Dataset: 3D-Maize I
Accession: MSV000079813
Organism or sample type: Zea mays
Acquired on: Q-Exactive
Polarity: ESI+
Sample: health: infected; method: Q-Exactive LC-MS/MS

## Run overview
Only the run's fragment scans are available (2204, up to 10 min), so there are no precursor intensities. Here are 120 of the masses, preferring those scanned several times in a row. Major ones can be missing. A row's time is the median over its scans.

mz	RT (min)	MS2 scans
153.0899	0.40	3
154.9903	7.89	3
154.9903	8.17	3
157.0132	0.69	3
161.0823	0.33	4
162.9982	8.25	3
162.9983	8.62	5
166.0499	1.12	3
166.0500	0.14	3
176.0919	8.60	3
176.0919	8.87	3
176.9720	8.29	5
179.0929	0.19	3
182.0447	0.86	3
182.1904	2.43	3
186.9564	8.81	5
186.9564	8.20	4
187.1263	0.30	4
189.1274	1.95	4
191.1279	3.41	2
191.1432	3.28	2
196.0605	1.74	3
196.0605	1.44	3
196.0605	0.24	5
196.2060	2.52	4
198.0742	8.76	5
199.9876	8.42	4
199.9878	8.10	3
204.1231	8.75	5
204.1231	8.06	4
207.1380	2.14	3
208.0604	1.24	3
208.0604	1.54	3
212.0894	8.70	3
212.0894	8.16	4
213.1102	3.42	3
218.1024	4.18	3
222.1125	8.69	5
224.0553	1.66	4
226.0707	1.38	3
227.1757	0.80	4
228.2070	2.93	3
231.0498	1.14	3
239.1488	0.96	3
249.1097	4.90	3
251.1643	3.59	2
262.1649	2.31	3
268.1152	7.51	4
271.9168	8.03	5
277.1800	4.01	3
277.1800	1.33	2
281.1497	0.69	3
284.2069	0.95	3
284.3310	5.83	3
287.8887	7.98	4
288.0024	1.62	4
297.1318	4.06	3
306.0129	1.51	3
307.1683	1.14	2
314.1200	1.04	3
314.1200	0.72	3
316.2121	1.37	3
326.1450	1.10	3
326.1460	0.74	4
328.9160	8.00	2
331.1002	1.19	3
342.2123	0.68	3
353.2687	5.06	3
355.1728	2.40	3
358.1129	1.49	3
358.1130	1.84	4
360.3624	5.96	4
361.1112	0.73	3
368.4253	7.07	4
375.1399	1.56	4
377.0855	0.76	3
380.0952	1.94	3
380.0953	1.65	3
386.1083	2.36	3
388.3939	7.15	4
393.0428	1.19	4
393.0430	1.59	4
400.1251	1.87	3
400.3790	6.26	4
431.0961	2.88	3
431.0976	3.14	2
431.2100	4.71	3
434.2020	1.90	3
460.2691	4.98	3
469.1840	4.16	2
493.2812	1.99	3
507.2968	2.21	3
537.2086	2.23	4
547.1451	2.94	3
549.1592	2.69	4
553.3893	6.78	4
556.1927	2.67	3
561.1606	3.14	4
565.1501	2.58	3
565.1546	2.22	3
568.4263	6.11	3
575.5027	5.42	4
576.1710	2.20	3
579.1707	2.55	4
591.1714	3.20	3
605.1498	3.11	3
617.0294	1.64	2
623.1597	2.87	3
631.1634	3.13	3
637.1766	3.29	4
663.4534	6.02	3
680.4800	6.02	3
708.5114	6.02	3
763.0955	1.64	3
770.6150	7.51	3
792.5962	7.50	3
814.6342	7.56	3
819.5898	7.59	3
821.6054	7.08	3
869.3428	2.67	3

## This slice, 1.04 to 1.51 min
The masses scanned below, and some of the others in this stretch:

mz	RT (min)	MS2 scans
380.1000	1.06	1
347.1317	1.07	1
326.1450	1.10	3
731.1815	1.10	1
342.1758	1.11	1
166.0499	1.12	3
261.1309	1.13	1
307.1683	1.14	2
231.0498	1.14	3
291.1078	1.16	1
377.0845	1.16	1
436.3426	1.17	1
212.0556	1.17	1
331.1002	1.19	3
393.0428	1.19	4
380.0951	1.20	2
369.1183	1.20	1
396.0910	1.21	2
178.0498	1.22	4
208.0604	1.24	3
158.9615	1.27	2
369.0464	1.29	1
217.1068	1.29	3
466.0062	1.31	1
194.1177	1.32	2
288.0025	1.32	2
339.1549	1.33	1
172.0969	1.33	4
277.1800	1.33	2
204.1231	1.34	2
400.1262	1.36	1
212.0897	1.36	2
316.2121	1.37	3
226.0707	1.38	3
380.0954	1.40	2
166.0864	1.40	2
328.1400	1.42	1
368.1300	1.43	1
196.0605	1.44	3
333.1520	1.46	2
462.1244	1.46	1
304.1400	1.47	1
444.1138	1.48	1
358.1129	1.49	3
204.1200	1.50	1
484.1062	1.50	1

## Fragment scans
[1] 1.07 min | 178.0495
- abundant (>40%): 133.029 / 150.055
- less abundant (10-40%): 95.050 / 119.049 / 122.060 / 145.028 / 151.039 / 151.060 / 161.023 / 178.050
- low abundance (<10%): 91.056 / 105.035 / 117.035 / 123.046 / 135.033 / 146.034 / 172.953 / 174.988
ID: Composition C9H8NO3+; not identified further. Confidence 0.96.
Structure candidates, most likely first:
  5-Methoxyisatin, COc1ccc2c(c1)C(=O)C(=O)N2 as [M+H]+ 0.10
  2-Hydroxy-7-methoxy-2H-1,4-benzoxazin-3(4H)-one, COc1ccc2c(c1)OC(O)C(=O)N2 as [M+H-H2O]+ 0.03
  not listed 0.87
Peak formulas, by exact mass:
  95.050 = C6H7O+ loss of C3HNO2
  119.049 = C8H7O+ loss of CHNO2
  122.060 = C7H8NO+ loss of C2O2
  133.029 = C8H5O2+ loss of CH3NO
  150.055 = C8H8NO2+ loss of CO
  151.039 = C8H7O3+ loss of HCN
  161.023 = C9H5O3+ loss of NH3
  178.050 = precursor

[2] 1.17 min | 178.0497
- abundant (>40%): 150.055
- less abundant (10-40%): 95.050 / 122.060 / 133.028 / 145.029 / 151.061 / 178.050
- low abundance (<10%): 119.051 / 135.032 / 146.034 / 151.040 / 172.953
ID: Composition C9H8NO3+; not identified further. Confidence 0.96.
Structure candidates, most likely first:
  5-Methoxyisatin, COc1ccc2c(c1)C(=O)C(=O)N2 as [M+H]+ 0.10
  2-Hydroxy-7-methoxy-2H-1,4-benzoxazin-3(4H)-one, COc1ccc2c(c1)OC(O)C(=O)N2 as [M+H-H2O]+ 0.03
  not listed 0.87
Peak formulas, by exact mass:
  95.050 = C6H7O+ loss of C3HNO2
  122.060 = C7H8NO+ loss of C2O2
  133.028 = C8H5O2+ loss of CH3NO
  150.055 = C8H8NO2+ loss of CO
  151.040 = C8H7O3+ loss of HCN
  178.050 = precursor

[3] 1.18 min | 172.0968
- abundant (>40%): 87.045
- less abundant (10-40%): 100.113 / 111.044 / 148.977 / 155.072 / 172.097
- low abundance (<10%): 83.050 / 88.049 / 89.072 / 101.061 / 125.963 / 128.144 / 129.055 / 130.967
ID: Tentative composition C8H14NO3+. This scan alone may not settle the call. Confidence 0.78.
Peak formulas, by exact mass:
  83.050 = C5H7O+ loss of C3H7NO2
  87.045 = C4H7O2+ loss of C4H7NO
  100.113 = C6H14N+ loss of C2O3
  111.044 = C6H7O2+ loss of C2H7NO
  129.055 = C6H9O3+ loss of C2H5N
  172.097 = precursor

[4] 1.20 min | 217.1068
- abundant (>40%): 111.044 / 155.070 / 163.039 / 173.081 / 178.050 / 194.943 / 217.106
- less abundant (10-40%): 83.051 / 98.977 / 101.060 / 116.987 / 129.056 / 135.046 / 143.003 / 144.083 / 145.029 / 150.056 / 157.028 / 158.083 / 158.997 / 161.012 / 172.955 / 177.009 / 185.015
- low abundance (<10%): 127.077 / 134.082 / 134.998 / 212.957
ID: Tentative composition C10H17O5+. This scan alone may not settle the call. Much of the strong signal is not assigned to this ion.

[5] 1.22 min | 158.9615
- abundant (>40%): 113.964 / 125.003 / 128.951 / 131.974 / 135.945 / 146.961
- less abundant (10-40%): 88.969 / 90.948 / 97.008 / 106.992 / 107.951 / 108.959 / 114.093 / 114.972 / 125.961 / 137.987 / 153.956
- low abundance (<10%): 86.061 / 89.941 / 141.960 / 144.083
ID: Likely salt cluster ion. Confidence 0.80.

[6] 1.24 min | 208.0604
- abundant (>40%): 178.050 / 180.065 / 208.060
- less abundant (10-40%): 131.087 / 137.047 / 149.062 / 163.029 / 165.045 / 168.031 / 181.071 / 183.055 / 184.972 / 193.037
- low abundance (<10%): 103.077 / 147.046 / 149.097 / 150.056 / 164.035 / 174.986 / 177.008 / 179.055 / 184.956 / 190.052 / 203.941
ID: Composition C10H10NO4+; not identified further. This scan alone may not settle the call. Confidence 0.94.
Peak formulas, by exact mass:
  137.047 = C7H7NO2+•
  164.035 = C8H6NO3+ loss of C2H4O
  178.050 = C9H8NO3+ loss of CH2O
  180.065 = C9H10NO3+ loss of CO
  193.037 = C9H7NO4+•
  208.060 = precursor

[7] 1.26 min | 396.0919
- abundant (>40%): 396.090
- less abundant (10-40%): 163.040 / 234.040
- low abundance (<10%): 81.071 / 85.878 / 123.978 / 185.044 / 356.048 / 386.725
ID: Tentatively DIMBOA + O-Hex, COc1ccc2c(c1)OC(OC1OC(CO)C(O)C(O)C1O)C(=O)N2O or a related isomer (C15H19NO10, [M+Na]+). This scan alone may not settle the call. Confidence 0.61.
Peak formulas, by exact mass:
  81.071 = C6H9+
  234.040 = C11H8NO5+
  396.090 = precursor

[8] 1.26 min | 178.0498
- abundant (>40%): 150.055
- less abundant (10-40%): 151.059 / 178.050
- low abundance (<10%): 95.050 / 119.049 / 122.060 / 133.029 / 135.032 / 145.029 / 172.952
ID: Composition C9H8NO3+; not identified further. Confidence 1.00.
Peak formulas, by exact mass:
  95.050 = C6H7O+ loss of C3HNO2
  119.049 = C8H7O+ loss of CHNO2
  122.060 = C7H8NO+ loss of C2O2
  133.029 = C8H5O2+ loss of CH3NO
  150.055 = C8H8NO2+ loss of CO
  178.050 = precursor

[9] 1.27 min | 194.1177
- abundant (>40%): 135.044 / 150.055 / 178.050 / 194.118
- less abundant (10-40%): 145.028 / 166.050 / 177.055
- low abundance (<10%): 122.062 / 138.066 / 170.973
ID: Tentative composition C11H16NO2+.

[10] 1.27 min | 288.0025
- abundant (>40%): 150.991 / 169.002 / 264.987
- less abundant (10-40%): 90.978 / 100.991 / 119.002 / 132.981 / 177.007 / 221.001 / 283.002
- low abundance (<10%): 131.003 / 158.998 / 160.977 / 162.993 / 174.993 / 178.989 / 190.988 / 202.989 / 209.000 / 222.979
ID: Likely calcium adduct ion: CaC9H9N2O5Na+. Confidence 0.73.

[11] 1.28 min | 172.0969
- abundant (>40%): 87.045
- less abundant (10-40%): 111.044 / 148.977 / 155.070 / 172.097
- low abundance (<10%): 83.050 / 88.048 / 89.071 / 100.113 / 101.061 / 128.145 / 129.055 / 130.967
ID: Composition C8H14NO3+; not identified further. Confidence 0.99.
Peak formulas, by exact mass:
  83.050 = C5H7O+ loss of C3H7NO2
  87.045 = C4H7O2+ loss of C4H7NO
  100.113 = C6H14N+ loss of C2O3
  111.044 = C6H7O2+ loss of C2H7NO
  129.055 = C6H9O3+ loss of C2H5N
  155.070 = C8H11O3+ loss of NH3
  172.097 = precursor

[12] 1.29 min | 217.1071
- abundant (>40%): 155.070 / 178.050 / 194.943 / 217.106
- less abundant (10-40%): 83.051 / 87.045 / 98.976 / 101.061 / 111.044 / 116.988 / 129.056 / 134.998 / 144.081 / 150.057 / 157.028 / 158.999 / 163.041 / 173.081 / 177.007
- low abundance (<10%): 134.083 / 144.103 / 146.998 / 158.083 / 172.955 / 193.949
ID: C10H17O5+; most likely C10H16O5 as [M+H]+. No structure assigned. Much of the strong signal is not assigned to this ion.

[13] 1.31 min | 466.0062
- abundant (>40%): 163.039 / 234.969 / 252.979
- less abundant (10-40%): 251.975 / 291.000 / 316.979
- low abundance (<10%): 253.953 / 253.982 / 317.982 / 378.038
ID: Likely inorganic or metal-containing ion. Confidence 0.65.

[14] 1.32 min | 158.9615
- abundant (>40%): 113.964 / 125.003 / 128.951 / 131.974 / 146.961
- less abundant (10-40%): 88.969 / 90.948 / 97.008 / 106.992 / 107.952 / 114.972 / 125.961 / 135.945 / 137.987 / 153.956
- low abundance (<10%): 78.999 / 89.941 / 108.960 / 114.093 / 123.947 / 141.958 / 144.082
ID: Likely salt cluster ion. Confidence 0.80.

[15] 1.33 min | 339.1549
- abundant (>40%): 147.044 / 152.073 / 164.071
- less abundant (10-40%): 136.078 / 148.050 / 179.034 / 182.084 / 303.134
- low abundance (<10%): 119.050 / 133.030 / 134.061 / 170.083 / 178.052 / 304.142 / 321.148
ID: Tentative composition C16H23N2O6+. Confidence 0.55.
Peak formulas, by exact mass:
  147.044 = C9H7O2+
  164.071 = C9H10NO2+
  179.034 = C9H7O4+
  182.084 = C12H10N2+•
  303.134 = C16H19N2O4+ loss of 2 H2O

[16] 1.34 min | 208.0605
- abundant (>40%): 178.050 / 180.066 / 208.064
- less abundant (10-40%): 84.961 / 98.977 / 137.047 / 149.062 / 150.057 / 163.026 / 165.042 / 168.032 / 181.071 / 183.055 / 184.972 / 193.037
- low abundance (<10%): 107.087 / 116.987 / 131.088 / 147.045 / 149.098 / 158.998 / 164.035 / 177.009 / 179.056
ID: Composition C10H10NO4+; not identified further. This scan alone may not settle the call. Confidence 0.94.
Peak formulas, by exact mass:
  137.047 = C7H7NO2+•
  163.026 = C8H5NO3+•
  164.035 = C8H6NO3+ loss of C2H4O
  165.042 = C8H7NO3+•
  178.050 = C9H8NO3+ loss of CH2O
  180.066 = C9H10NO3+ loss of CO
  193.037 = C9H7NO4+•

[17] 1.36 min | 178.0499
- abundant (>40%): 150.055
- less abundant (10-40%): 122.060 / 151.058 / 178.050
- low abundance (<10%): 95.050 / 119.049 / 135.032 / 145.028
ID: Composition C9H8NO3+; not identified further. Possibly formed in the source. Confidence 1.00.
Peak formulas, by exact mass:
  95.050 = C6H7O+ loss of C3HNO2
  119.049 = C8H7O+ loss of CHNO2
  122.060 = C7H8NO+ loss of C2O2
  150.055 = C8H8NO2+ loss of CO
  178.050 = precursor

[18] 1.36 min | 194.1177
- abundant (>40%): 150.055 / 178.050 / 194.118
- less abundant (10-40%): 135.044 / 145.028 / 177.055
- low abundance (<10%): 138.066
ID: Tentative composition C11H16NO2+.

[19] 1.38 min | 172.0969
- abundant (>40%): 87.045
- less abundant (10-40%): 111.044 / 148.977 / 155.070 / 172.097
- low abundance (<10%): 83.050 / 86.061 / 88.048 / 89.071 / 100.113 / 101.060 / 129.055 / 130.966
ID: Composition C8H14NO3+; not identified further. Confidence 0.99.
Peak formulas, by exact mass:
  83.050 = C5H7O+ loss of C3H7NO2
  86.061 = C4H8NO+ loss of C4H6O2
  87.045 = C4H7O2+ loss of C4H7NO
  100.113 = C6H14N+ loss of C2O3
  101.060 = C5H9O2+ loss of C3H5NO
  111.044 = C6H7O2+ loss of C2H7NO
  129.055 = C6H9O3+ loss of C2H5N
  155.070 = C8H11O3+ loss of NH3
  172.097 = precursor

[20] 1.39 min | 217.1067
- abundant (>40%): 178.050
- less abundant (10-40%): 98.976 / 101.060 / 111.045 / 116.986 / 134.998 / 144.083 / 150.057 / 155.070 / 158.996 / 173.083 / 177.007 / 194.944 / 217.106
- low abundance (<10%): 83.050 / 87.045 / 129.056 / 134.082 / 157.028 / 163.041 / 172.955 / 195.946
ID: Tentative composition C10H17O5+. This scan alone may not settle the call. Much of the strong signal is not assigned to this ion.

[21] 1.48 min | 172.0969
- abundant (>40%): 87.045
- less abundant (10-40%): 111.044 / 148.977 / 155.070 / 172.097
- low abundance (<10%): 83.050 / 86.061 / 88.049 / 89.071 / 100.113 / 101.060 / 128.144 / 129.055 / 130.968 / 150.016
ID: Composition C8H14NO3+; not identified further. Confidence 0.99.
Peak formulas, by exact mass:
  83.050 = C5H7O+ loss of C3H7NO2
  86.061 = C4H8NO+ loss of C4H6O2
  87.045 = C4H7O2+ loss of C4H7NO
  100.113 = C6H14N+ loss of C2O3
  101.060 = C5H9O2+ loss of C3H5NO
  111.044 = C6H7O2+ loss of C2H7NO
  129.055 = C6H9O3+ loss of C2H5N
  155.070 = C8H11O3+ loss of NH3
  172.097 = precursor

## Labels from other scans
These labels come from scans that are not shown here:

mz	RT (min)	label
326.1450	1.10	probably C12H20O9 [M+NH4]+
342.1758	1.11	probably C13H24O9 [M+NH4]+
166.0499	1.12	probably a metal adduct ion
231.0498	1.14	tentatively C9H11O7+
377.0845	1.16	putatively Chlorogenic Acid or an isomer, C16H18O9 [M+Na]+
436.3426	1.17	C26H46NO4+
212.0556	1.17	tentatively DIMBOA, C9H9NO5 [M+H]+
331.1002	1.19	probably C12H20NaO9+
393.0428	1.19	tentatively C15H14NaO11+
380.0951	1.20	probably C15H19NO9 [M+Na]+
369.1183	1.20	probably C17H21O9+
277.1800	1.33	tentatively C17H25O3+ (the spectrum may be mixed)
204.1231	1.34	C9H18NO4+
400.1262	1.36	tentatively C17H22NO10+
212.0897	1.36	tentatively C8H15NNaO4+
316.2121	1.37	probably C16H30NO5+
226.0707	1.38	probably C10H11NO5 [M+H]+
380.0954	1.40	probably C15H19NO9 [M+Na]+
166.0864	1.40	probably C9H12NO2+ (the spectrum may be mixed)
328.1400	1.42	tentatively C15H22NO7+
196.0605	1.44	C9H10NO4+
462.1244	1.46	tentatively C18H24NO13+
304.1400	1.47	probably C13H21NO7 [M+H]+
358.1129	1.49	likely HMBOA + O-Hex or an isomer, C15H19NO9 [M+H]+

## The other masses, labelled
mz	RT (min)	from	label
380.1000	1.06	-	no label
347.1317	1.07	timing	probably [M+Na]+ of the molecule that gives 342.1758 (C13H24O9)
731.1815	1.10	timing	probably [2M+Na]+ of the molecule that gives 377.0845 (putatively Chlorogenic Acid or an isomer)
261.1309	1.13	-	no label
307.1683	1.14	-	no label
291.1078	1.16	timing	probably [M+H-H2O]+ of the molecule that gives 326.1450 (C12H20O9)
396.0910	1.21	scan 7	tentatively DIMBOA + O-Hex or an isomer, C15H19NO10 [M+Na]+
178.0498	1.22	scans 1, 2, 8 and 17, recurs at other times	C9H8NO3+ (perhaps background, or a peak's tail)
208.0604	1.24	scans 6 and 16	probably C10H10NO4+
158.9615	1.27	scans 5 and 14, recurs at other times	probably a salt cluster ion (perhaps background, or a peak's tail)
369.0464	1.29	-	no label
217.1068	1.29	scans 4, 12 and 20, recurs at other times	probably C10H16O5 [M+H]+ (the spectrum may be mixed) (perhaps background, or a peak's tail)
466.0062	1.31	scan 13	probably an inorganic or metal-containing ion
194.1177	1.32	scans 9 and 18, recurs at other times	tentatively C11H16NO2+ (perhaps background, or a peak's tail)
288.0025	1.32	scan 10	probably a calcium adduct ion
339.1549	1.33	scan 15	tentatively C16H23N2O6+
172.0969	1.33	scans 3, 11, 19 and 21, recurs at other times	tentatively C8H14NO3+ (perhaps background, or a peak's tail)
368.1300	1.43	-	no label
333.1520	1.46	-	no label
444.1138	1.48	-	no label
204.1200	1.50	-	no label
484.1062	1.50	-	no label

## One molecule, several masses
- At 1.10 min, 2 masses probably come from one molecule, C12H20O9: 326.1450 [M+NH4]+ and 291.1078 [M+H-H2O]+.
- At 1.11 min, 2 masses probably come from one molecule, C13H24O9: 342.1758 [M+NH4]+ and 347.1317 [M+Na]+.
- At 1.16 min, 2 masses probably come from one molecule, putatively Chlorogenic Acid or an isomer (C16H18O9): 377.0845 [M+Na]+ and 731.1815 [2M+Na]+.